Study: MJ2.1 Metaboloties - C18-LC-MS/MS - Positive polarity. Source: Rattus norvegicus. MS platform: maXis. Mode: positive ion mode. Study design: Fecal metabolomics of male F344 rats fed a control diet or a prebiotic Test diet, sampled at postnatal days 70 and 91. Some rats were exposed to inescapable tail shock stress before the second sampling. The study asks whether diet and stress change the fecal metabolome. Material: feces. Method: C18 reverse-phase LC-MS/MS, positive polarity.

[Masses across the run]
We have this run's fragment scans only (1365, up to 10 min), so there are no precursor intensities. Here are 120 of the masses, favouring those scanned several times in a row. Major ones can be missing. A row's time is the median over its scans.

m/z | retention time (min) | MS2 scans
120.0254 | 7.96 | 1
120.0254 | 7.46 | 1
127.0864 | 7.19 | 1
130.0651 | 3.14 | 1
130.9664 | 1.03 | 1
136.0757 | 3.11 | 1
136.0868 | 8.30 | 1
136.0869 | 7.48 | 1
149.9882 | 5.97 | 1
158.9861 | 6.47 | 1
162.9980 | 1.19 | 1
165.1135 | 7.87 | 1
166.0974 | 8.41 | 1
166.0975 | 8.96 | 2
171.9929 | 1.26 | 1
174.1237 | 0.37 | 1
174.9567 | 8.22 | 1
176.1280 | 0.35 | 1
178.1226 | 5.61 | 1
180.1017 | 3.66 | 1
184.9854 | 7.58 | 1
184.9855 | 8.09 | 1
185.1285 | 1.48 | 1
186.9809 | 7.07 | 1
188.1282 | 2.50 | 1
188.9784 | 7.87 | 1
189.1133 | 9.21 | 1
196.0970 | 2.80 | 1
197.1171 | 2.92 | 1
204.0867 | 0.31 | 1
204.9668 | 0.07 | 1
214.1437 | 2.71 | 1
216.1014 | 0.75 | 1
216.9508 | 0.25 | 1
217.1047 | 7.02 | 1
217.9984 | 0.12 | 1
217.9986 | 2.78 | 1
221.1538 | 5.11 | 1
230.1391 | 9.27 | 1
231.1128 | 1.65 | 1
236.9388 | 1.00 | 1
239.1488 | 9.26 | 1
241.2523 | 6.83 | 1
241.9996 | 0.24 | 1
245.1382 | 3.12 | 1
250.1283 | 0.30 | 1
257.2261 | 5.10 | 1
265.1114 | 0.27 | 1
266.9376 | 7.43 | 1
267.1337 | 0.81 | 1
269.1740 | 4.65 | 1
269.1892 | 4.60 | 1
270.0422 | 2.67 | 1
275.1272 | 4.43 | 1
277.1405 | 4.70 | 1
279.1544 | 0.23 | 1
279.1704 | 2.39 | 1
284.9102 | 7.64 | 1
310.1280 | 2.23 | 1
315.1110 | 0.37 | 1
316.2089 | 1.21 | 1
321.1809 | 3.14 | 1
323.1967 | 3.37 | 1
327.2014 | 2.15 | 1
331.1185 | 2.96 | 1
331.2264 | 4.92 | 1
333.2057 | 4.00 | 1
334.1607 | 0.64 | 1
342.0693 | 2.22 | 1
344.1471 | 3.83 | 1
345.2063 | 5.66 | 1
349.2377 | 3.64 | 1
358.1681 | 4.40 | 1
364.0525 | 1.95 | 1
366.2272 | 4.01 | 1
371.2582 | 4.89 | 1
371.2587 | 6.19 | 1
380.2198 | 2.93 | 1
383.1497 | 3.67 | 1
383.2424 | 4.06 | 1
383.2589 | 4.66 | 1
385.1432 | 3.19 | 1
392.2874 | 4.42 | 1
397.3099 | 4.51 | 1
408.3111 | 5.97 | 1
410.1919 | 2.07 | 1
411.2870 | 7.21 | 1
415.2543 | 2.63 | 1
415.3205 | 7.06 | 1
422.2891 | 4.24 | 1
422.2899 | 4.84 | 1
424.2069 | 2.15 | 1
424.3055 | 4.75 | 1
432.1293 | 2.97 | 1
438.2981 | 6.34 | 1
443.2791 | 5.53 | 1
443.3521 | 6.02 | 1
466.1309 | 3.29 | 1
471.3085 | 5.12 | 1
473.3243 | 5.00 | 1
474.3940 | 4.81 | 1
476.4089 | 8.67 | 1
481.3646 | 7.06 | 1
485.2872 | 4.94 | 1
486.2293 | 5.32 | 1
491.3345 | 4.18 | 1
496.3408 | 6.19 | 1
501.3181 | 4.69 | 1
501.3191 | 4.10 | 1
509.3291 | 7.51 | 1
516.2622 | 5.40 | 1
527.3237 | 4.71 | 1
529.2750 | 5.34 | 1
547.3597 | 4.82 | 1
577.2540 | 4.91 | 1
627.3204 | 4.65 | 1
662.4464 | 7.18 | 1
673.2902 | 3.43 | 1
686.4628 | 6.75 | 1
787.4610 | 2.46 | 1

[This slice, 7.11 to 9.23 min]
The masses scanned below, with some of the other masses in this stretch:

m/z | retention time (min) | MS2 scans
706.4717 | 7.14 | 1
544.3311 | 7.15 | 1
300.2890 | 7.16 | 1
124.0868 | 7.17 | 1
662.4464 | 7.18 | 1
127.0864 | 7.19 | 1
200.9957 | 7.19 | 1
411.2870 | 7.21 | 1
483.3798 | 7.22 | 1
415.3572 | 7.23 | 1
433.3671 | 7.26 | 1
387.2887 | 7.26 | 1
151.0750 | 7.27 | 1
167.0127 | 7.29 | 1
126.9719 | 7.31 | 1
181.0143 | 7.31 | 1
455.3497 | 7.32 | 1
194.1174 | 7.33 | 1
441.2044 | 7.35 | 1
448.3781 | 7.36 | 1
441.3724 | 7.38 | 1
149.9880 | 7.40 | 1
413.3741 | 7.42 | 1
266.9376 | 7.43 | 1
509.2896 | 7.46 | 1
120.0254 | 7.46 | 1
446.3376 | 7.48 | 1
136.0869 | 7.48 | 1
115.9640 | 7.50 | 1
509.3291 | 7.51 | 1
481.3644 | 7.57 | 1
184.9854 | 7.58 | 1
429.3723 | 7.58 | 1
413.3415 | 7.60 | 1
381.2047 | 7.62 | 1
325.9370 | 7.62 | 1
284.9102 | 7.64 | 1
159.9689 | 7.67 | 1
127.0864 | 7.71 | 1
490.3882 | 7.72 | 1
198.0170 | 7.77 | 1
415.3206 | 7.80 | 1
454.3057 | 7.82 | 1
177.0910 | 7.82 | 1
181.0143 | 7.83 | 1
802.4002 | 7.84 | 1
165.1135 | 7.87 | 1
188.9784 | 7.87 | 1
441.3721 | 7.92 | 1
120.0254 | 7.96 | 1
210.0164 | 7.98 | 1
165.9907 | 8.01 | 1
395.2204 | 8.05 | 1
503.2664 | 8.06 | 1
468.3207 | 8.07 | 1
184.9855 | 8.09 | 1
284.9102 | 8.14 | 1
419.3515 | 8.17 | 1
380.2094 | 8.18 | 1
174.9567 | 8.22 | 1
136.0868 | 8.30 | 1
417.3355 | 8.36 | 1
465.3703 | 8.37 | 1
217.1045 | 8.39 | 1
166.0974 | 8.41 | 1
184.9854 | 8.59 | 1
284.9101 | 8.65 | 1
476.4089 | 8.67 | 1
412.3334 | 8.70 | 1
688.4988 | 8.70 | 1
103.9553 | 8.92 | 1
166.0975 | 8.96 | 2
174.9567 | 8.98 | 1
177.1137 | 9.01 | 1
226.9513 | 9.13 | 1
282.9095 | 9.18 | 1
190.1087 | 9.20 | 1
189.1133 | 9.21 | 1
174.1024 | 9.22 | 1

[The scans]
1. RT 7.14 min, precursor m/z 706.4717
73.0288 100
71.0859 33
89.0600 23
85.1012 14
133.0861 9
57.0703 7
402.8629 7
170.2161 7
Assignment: Ion C36H68NO12+, likely [M+NH4]+ of C36H64O12; structure open. A better scan would help confirm this. Confidence 0.76.
Peak formulas, by exact mass:
- 133.0861 C6H13O3+
- 89.0600 C4H9O2+
- 85.1012 C6H13+
- 73.0288 C3H5O2+
- 71.0859 C5H11+
- 57.0703 C4H9+
Chance of each structure for C36H64O12 [M+NH4]+:
- 0.11 CCCCCCCCCc1ccc(OCCOCCOCCOCCOCCOCCOCCOCCOCCOCCOC=O)cc1 (in silico)
- 0.06 CCCCCCCCCc1ccc(OCCOCCOCCOCCOCCOCCOCCOCCOCCOCC(=O)OC)cc1
- 0.05 CCCCCCCCCc1ccc(OCCOCCOCCOCCOCCOCCOCCOCCOCCOCCC(=O)O)cc1
- 0.78 none of these

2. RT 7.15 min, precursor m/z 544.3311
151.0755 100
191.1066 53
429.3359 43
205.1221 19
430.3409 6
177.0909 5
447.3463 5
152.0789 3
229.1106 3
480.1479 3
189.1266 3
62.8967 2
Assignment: Ion C28H50NO7S+, likely [M+NH4]+ of C28H46O7S; structure open. Confidence 0.98. Class: Prenol lipids.
Peak formulas, by exact mass:
- 447.3463 C28H47O4+ (loss of H3NO3S)
- 205.1221 C13H17O2+
- 191.1066 C12H15O2+
- 177.0909 C11H13O2+
- 151.0755 C9H11O2+
Chance of each structure for C28H46O7S [M+NH4]+:
- 0.20 Cc1c(OS(=O)(=O)O)cc2c(c1C)OC(C)(CCCC(C)CCCC(C)CCCC(C)C(=O)O)CC2 (in silico)
- 0.03 Cc1c(OS(=O)(=O)O)cc2c(c1C)OC(C)(CCCCC(C)CCC(C)CCCC(C)C(=O)O)CC2
- 0.77 none of these

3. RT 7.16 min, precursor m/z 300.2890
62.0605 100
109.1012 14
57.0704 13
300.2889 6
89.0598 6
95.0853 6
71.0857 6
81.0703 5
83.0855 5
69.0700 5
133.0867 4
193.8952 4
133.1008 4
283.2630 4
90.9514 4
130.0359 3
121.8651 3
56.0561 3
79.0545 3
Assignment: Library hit: Palmitoylethanolamide; C18H37NO2; [M+H]+; CCCCCCCCCCCCCCCC(=O)NCCO. Shorthand NAE 16:0. Branching and double-bond position are not determined by this spectrum. Class: Organic acids and derivatives > Carboximidic acids and derivatives.
Peak formulas, by exact mass:
- 300.2889 C18H38NO2+ precursor
- 283.2630 C18H35O2+ (loss of NH3)
- 109.1012 C8H13+
- 95.0853 C7H11+
- 83.0855 C6H11+
- 81.0703 C6H9+
- 71.0857 C5H11+
- 69.0700 C5H9+
- 62.0605 C2H8NO+
- 57.0704 C4H9+

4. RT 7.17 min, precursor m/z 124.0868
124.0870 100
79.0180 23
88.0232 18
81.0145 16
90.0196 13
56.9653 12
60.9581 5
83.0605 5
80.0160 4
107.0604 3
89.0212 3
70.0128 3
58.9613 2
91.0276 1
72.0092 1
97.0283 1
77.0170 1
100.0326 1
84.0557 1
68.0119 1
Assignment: Ion formula probably C6H10N3+.

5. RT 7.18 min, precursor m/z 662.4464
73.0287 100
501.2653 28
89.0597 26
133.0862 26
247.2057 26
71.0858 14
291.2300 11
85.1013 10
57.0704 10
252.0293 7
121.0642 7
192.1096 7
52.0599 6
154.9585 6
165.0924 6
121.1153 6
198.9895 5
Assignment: Ion C34H64NO11+, likely [M+NH4]+ of C34H60O11; structure open. Confidence 0.88. Class: Benzene and substituted derivatives.
Peak formulas, by exact mass:
- 247.2057 C17H27O+
- 133.0862 C6H13O3+
- 121.0642 C8H9O+
- 89.0597 C4H9O2+
- 85.1013 C6H13+
- 73.0287 C3H5O2+
- 71.0858 C5H11+
- 57.0704 C4H9+
Chance of each structure for C34H60O11 [M+NH4]+:
- 0.14 CCCCCCCCCc1ccc(OCCOCCOCCOCCOCCOCCOCCOCCOCCOC=O)cc1 (in silico)
- 0.13 CCCCCCCCCc1ccc(OCCOCCOCCOCCOCCOCCOCCOCCOCCC(=O)O)cc1
- 0.05 CCCCCCCCCc1ccc(OCCOCCOCCOCCOCCOCCOCCOCCOCC(=O)OC)cc1
- 0.68 none of these

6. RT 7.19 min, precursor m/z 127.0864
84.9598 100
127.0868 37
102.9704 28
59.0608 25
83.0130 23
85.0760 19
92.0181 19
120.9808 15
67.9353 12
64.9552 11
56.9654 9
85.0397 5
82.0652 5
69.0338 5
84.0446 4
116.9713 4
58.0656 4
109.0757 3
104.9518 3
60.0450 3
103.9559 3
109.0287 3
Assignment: Ion C6H11N2O+, likely [M+H]+ of C6H10N2O; structure open. Some main peaks are unassigned, so the spectrum may be mixed.

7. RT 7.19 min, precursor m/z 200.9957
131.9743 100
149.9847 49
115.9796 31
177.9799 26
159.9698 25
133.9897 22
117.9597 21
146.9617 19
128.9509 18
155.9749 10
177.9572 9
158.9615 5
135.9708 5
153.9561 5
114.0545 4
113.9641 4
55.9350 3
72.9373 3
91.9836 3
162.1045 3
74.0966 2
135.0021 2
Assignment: Likely inorganic or metal-containing ion. Confidence 0.80.

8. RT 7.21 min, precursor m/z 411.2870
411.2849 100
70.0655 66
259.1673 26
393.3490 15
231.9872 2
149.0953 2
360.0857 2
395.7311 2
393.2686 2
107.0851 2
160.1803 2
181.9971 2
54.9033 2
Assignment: By mass alone: 70.0655 C4H8N+.

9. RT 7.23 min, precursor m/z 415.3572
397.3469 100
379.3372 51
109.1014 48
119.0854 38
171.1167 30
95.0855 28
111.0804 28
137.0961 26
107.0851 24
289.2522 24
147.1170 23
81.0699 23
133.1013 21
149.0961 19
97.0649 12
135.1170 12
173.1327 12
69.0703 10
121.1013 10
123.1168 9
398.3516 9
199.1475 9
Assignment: Ion C28H47O2+, likely [M+H]+ of C28H46O2; structure open. Confidence 0.87. Class: Steroids and steroid derivatives.
Peak formulas, by exact mass:
- 397.3469 C28H45O+ (loss of H2O)
- 379.3372 C28H43+ (loss of 2 H2O)
- 289.2522 C20H33O+
- 199.1475 C15H19+
- 173.1327 C13H17+
- 171.1167 C13H15+
- 149.0961 C10H13O+
- 147.1170 C11H15+
- 137.0961 C9H13O+
- 135.1170 C10H15+
- 133.1013 C10H13+
- 123.1168 C9H15+
- 121.1013 C9H13+
- 119.0854 C9H11+
- 111.0804 C7H11O+
- 109.1014 C8H13+
- 107.0851 C8H11+
- 97.0649 C6H9O+
- 95.0855 C7H11+
- 81.0699 C6H9+
- 69.0703 C5H9+

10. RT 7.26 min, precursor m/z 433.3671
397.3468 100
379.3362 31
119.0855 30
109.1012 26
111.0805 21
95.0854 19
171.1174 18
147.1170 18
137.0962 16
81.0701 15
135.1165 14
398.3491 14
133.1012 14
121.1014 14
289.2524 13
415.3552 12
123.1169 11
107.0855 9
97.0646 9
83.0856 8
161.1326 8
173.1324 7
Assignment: Ion C28H49O3+, likely [M+H]+ of C28H48O3; structure open. Confidence 0.86. Class: Steroids and steroid derivatives.
Peak formulas, by exact mass:
- 415.3552 C28H47O2+ (loss of H2O)
- 397.3468 C28H45O+ (loss of 2 H2O)
- 379.3362 C28H43+ (loss of 3 H2O)
- 289.2524 C20H33O+
- 173.1324 C13H17+
- 171.1174 C13H15+
- 161.1326 C12H17+
- 147.1170 C11H15+
- 137.0962 C9H13O+
- 135.1165 C10H15+
- 133.1012 C10H13+
- 123.1169 C9H15+
- 121.1014 C9H13+
- 119.0855 C9H11+
- 111.0805 C7H11O+
- 109.1012 C8H13+
- 107.0855 C8H11+
- 97.0646 C6H9O+
- 95.0854 C7H11+
- 83.0856 C6H11+
- 81.0701 C6H9+

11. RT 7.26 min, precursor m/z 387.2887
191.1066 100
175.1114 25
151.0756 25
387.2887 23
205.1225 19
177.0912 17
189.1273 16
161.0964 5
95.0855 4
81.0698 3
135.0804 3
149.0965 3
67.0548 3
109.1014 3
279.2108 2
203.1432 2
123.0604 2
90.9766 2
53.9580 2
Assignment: Ion formula probably C25H39O3+. Confidence 0.89.
Peak formulas, by exact mass:
- 387.2887 C25H39O3+ precursor
- 205.1225 C13H17O2+
- 191.1066 C12H15O2+
- 189.1273 C13H17O+
- 177.0912 C11H13O2+
- 175.1114 C12H15O+
- 161.0964 C11H13O+
- 151.0756 C9H11O2+

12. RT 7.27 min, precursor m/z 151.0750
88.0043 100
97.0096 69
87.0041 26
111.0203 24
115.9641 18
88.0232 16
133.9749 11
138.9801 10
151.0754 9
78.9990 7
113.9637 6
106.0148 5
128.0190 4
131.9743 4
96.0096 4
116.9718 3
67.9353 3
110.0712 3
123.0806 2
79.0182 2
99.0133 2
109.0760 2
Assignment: Ion formula probably C9H11O2+. This spectrum alone may not be enough to confirm it. Some main peaks are unassigned, so the spectrum may be mixed.

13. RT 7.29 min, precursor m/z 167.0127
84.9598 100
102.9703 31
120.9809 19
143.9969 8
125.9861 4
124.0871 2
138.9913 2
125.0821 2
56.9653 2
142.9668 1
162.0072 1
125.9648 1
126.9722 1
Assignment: Likely inorganic or metal-containing ion. Confidence 0.80.

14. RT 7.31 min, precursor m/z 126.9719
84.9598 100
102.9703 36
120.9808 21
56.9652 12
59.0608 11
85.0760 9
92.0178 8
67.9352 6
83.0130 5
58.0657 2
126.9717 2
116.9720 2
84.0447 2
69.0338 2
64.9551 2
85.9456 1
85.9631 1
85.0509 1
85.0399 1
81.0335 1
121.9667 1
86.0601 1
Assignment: Likely inorganic or metal-containing ion. Confidence 0.80.

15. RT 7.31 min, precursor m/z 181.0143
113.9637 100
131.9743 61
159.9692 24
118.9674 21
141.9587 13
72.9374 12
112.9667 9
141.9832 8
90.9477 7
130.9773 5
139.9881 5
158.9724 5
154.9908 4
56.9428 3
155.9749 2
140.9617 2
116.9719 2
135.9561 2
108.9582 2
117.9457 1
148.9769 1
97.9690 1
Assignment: Likely inorganic or metal-containing ion. Confidence 0.80.

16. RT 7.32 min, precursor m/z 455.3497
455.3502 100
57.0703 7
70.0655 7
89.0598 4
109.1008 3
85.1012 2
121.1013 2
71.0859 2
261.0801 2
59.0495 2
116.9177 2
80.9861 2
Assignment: Elutes with scan 10, and together they fit one molecule, C28H48O3, as [M+H]+ there and [M+Na]+ here. Going by this scan only: By mass alone: 121.1013 C9H13+, 109.1008 C8H13+, 89.0598 C4H9O2+, 85.1012 C6H13+, 71.0859 C5H11+, 70.0655 C4H8N+, 59.0495 C3H7O+, 57.0703 C4H9+. Tentative formulas, best first: C25H47N2O5+ 0.13.

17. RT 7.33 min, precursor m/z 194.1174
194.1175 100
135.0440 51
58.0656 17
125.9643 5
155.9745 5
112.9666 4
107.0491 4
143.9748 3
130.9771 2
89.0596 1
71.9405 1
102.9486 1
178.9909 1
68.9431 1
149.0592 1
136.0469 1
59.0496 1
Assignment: [M]+ of C11H16NO2; best candidate, uncertain: (4-carboxyphenyl)methyl-trimethylazanium, C[N+](C)(C)Cc1ccc(C(=O)O)cc1. Confidence 0.56.
Peak formulas, by exact mass:
- 194.1175 C11H16NO2+ precursor
- 135.0440 C8H7O2+ (loss of C3H9N)
- 107.0491 C7H7O+ (loss of C4H9NO)
- 58.0656 C3H8N+
Chance of each structure for C11H16NO2 [M]+:
- 0.56 (4-carboxyphenyl)methyl-trimethylazanium, C[N+](C)(C)Cc1ccc(C(=O)O)cc1
- 0.06 (3-carboxyphenyl)methyl-trimethylazanium, C[N+](C)(C)Cc1cccc(C(=O)O)c1
- 0.38 none of these

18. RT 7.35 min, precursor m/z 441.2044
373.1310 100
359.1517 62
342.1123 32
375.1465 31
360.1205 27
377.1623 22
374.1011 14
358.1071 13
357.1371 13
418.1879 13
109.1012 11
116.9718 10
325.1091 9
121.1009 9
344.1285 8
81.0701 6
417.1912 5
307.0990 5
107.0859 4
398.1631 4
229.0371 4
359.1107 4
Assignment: By mass alone: 121.1009 C9H13+, 109.1012 C8H13+, 81.0701 C6H9+.

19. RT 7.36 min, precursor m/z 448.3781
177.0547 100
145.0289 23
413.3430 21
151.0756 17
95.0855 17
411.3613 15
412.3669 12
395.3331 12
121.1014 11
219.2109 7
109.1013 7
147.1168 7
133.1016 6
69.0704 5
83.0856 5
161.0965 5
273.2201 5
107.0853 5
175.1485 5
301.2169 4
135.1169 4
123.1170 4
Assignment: Composition C28H50NO3+; not identified further. Confidence 0.98.
Peak formulas, by exact mass:
- 413.3430 C28H45O2+ (loss of H2O + NH3)
- 395.3331 C28H43O+ (loss of 2 H2O + NH3)
- 273.2201 C19H29O+
- 219.2109 C16H27+
- 177.0547 C10H9O3+
- 175.1485 C13H19+
- 161.0965 C11H13O+
- 151.0756 C9H11O2+
- 147.1168 C11H15+
- 145.0289 C9H5O2+
- 133.1016 C10H13+
- 121.1014 C9H13+
- 109.1013 C8H13+
- 107.0853 C8H11+
- 95.0855 C7H11+
- 83.0856 C6H11+
- 69.0704 C5H9+

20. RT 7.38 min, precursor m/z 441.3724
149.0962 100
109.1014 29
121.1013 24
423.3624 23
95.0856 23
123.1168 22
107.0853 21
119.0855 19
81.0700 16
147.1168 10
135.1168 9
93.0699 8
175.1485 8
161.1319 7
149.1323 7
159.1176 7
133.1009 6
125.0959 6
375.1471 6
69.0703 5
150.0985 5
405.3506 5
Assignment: Composition C30H49O2+; not identified further. A better scan would help confirm this. Confidence 0.98.
Peak formulas, by exact mass:
- 423.3624 C30H47O+ (loss of H2O)
- 405.3506 C30H45+ (loss of 2 H2O)
- 175.1485 C13H19+
- 161.1319 C12H17+
- 159.1176 C12H15+
- 149.1323 C11H17+
- 149.0962 C10H13O+
- 147.1168 C11H15+
- 135.1168 C10H15+
- 133.1009 C10H13+
- 125.0959 C8H13O+
- 123.1168 C9H15+
- 121.1013 C9H13+
- 119.0855 C9H11+
- 109.1014 C8H13+
- 107.0853 C8H11+
- 95.0856 C7H11+
- 93.0699 C7H9+
- 81.0700 C6H9+
- 69.0703 C5H9+

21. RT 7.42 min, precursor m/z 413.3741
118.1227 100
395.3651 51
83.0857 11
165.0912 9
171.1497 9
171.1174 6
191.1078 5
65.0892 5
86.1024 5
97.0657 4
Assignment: Ion C24H49N2O3+, likely [M+H]+ of C24H48N2O3; structure open. Confidence 0.80.
Peak formulas, by exact mass:
- 395.3651 C24H47N2O2+ (loss of H2O)
- 191.1078 C12H15O2+
- 171.1497 C9H19N2O+
- 171.1174 C13H15+
- 165.0912 C10H13O2+
- 118.1227 C6H16NO+
- 97.0657 C6H9O+
- 83.0857 C6H11+

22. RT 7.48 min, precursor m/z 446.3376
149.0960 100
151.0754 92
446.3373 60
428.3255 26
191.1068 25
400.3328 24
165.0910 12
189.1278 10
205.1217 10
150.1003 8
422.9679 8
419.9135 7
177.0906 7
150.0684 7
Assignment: Level 4: C26H43N3O3 | [M+H]+.
Peak formulas, by exact mass:
- 446.3373 C26H44N3O3+ precursor
- 428.3255 C26H42N3O2+ (loss of H2O)
- 400.3328 C25H42N3O+ (loss of CH2O2)
- 205.1217 C13H17O2+
- 191.1068 C12H15O2+
- 189.1278 C13H17O+
- 177.0906 C11H13O2+
- 165.0910 C10H13O2+
- 151.0754 C9H11O2+
- 149.0960 C10H13O+

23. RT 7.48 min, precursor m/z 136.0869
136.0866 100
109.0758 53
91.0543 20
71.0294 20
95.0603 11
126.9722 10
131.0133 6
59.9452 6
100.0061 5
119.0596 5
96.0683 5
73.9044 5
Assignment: Composition C7H10N3+; not identified further.

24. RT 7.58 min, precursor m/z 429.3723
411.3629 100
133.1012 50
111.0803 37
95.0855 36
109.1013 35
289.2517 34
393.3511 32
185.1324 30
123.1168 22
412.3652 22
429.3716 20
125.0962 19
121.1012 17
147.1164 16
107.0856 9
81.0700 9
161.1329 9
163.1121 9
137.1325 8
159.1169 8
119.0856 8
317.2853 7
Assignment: Composition C29H49O2+; not identified further. Confidence 1.00. Class: Steroids and steroid derivatives.
Peak formulas, by exact mass:
- 429.3716 C29H49O2+ precursor
- 411.3629 C29H47O+ (loss of H2O)
- 393.3511 C29H45+ (loss of 2 H2O)
- 317.2853 C22H37O+
- 289.2517 C20H33O+
- 185.1324 C14H17+
- 163.1121 C11H15O+
- 161.1329 C12H17+
- 159.1169 C12H15+
- 147.1164 C11H15+
- 137.1325 C10H17+
- 133.1012 C10H13+
- 125.0962 C8H13O+
- 123.1168 C9H15+
- 121.1012 C9H13+
- 119.0856 C9H11+
- 111.0803 C7H11O+
- 109.1013 C8H13+
- 107.0856 C8H11+
- 95.0855 C7H11+
- 81.0700 C6H9+

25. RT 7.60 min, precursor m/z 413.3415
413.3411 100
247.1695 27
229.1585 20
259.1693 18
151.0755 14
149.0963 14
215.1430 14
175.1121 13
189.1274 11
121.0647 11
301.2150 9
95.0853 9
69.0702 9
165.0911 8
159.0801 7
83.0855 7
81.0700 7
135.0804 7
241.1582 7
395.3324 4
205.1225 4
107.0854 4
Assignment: Composition C28H45O2+; not identified further. Confidence 0.99.
Peak formulas, by exact mass:
- 413.3411 C28H45O2+ precursor
- 395.3324 C28H43O+ (loss of H2O)
- 301.2150 C20H29O2+
- 259.1693 C17H23O2+
- 247.1695 C16H23O2+
- 241.1582 C17H21O+
- 229.1585 C16H21O+
- 215.1430 C15H19O+
- 205.1225 C13H17O2+
- 189.1274 C13H17O+
- 175.1121 C12H15O+
- 165.0911 C10H13O2+
- 159.0801 C11H11O+
- 151.0755 C9H11O2+
- 149.0963 C10H13O+
- 135.0804 C9H11O+
- 121.0647 C8H9O+
- 107.0854 C8H11+
- 95.0853 C7H11+
- 83.0855 C6H11+
- 81.0700 C6H9+
- 69.0702 C5H9+

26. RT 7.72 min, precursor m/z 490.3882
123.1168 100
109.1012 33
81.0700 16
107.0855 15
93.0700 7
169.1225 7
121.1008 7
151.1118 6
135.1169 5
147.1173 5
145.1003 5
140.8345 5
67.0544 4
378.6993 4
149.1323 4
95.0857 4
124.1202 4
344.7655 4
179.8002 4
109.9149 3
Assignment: Ion C30H52NO4+, likely [M+NH4]+ of C30H48O4; structure open. Confidence 0.80. Class: Prenol lipids.
Peak formulas, by exact mass:
- 169.1225 C10H17O2+
- 151.1118 C10H15O+
- 149.1323 C11H17+
- 147.1173 C11H15+
- 145.1003 C11H13+
- 135.1169 C10H15+
- 123.1168 C9H15+
- 121.1008 C9H13+
- 109.1012 C8H13+
- 107.0855 C8H11+
- 95.0857 C7H11+
- 93.0700 C7H9+
- 81.0700 C6H9+
- 67.0544 C5H7+

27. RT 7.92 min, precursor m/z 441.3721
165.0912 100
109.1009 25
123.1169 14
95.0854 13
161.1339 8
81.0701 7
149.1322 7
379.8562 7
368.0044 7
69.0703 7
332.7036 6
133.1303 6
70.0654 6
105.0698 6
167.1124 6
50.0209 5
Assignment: Ion formula probably C30H49O2+. Confidence 0.89.
Peak formulas, by exact mass:
- 165.0912 C10H13O2+
- 149.1322 C11H17+
- 123.1169 C9H15+
- 109.1009 C8H13+
- 105.0698 C8H9+
- 95.0854 C7H11+
- 81.0701 C6H9+
- 69.0703 C5H9+

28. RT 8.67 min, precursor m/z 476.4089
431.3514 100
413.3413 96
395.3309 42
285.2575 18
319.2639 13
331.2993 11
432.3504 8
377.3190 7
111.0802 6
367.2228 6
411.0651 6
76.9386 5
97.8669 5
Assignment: Composition C30H54NO3+; not identified further. Confidence 0.99.
Peak formulas, by exact mass:
- 431.3514 C28H47O3+ (loss of C2H7N)
- 413.3413 C28H45O2+
- 395.3309 C28H43O+
- 377.3190 C28H41+
- 331.2993 C23H39O+
- 319.2639 C21H35O2+
- 285.2575 C21H33+
- 111.0802 C7H11O+

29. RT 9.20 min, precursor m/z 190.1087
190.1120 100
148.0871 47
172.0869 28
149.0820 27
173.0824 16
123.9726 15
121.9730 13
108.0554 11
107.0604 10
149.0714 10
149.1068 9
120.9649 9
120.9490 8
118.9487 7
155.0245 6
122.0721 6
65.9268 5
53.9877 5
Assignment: Neutral losses: NH3 to 173.0824. By mass alone: 149.1068 C9H13N2+, 108.0554 C5H6N3+, 107.0604 C6H7N2+.

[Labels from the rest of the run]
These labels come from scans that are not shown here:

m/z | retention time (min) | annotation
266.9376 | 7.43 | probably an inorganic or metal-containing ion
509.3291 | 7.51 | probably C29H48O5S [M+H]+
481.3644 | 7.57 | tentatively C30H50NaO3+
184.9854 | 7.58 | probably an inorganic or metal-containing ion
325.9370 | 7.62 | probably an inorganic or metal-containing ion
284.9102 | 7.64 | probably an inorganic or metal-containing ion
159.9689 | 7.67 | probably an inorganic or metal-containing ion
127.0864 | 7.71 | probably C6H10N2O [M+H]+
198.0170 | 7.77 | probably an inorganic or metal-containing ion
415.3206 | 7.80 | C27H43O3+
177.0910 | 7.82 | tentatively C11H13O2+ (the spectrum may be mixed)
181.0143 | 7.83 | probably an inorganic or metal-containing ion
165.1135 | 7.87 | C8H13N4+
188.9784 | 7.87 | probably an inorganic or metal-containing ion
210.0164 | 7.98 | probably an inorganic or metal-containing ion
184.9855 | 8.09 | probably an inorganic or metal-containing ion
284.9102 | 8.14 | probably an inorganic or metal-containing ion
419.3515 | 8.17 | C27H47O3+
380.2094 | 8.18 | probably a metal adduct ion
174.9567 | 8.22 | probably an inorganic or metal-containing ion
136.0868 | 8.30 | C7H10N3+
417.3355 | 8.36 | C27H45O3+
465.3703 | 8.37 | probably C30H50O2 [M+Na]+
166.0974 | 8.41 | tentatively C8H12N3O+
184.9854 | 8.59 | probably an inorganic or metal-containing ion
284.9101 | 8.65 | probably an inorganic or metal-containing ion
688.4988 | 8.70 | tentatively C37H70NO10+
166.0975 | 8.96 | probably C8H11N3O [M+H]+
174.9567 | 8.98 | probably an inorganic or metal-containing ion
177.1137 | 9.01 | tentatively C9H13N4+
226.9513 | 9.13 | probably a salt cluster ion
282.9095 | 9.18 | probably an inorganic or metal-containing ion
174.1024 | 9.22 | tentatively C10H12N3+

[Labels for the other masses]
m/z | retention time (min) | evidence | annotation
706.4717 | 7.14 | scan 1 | probably C36H64O12 [M+NH4]+
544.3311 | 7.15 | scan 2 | probably C28H46O7S [M+NH4]+
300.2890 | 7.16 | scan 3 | putatively Palmitoylethanolamide or an isomer, C18H37NO2 [M+H]+
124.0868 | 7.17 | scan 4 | tentatively C6H10N3+
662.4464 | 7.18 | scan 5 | probably C34H60O11 [M+NH4]+
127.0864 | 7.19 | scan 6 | probably C6H10N2O [M+H]+ (the spectrum may be mixed)
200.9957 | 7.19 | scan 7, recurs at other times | probably an inorganic or metal-containing ion (perhaps background, or a peak's tail)
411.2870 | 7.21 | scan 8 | no label
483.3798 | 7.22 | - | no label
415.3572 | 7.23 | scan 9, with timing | probably [M+H-H2O]+ of the molecule that gives 433.3671 (C28H48O3)
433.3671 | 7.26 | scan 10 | probably C28H48O3 [M+H]+
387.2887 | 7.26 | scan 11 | tentatively C25H39O3+
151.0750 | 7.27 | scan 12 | tentatively C9H11O2+ (the spectrum may be mixed)
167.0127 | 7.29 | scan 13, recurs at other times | probably an inorganic or metal-containing ion (perhaps background, or a peak's tail)
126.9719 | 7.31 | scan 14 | probably an inorganic or metal-containing ion
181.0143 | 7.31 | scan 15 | probably an inorganic or metal-containing ion
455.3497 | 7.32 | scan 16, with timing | probably [M+Na]+ of the molecule that gives 433.3671 (C28H48O3)
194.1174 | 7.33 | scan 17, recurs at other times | tentatively (4-carboxyphenyl)methyl-trimethylazanium, C11H16NO2 [M]+, usually a lab contaminant (perhaps background, or a peak's tail)
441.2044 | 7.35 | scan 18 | no label
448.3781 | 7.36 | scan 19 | C28H50NO3+
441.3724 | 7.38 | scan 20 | probably C30H49O2+
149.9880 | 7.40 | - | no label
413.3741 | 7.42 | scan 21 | probably C24H48N2O3 [M+H]+
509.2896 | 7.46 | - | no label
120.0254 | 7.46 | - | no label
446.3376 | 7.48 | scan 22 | probably C26H43N3O3 [M+H]+
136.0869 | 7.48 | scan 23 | probably C7H10N3+
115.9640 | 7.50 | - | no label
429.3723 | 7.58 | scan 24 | C29H49O2+
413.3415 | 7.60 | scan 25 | C28H45O2+
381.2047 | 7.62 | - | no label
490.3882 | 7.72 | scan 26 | probably C30H48O4 [M+NH4]+
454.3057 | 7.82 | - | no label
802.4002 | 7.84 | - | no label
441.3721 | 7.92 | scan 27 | tentatively C30H49O2+
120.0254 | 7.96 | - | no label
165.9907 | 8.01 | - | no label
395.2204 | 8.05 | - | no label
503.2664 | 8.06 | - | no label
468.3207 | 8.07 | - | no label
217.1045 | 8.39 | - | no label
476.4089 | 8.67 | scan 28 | C30H54NO3+
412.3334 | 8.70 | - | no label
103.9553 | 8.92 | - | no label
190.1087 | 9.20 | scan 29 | no label
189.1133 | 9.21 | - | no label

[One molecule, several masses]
- At 7.26 min, 3 masses probably come from one molecule, C28H48O3: 433.3671 [M+H]+, 455.3497 [M+Na]+ and 415.3572 [M+H-H2O]+.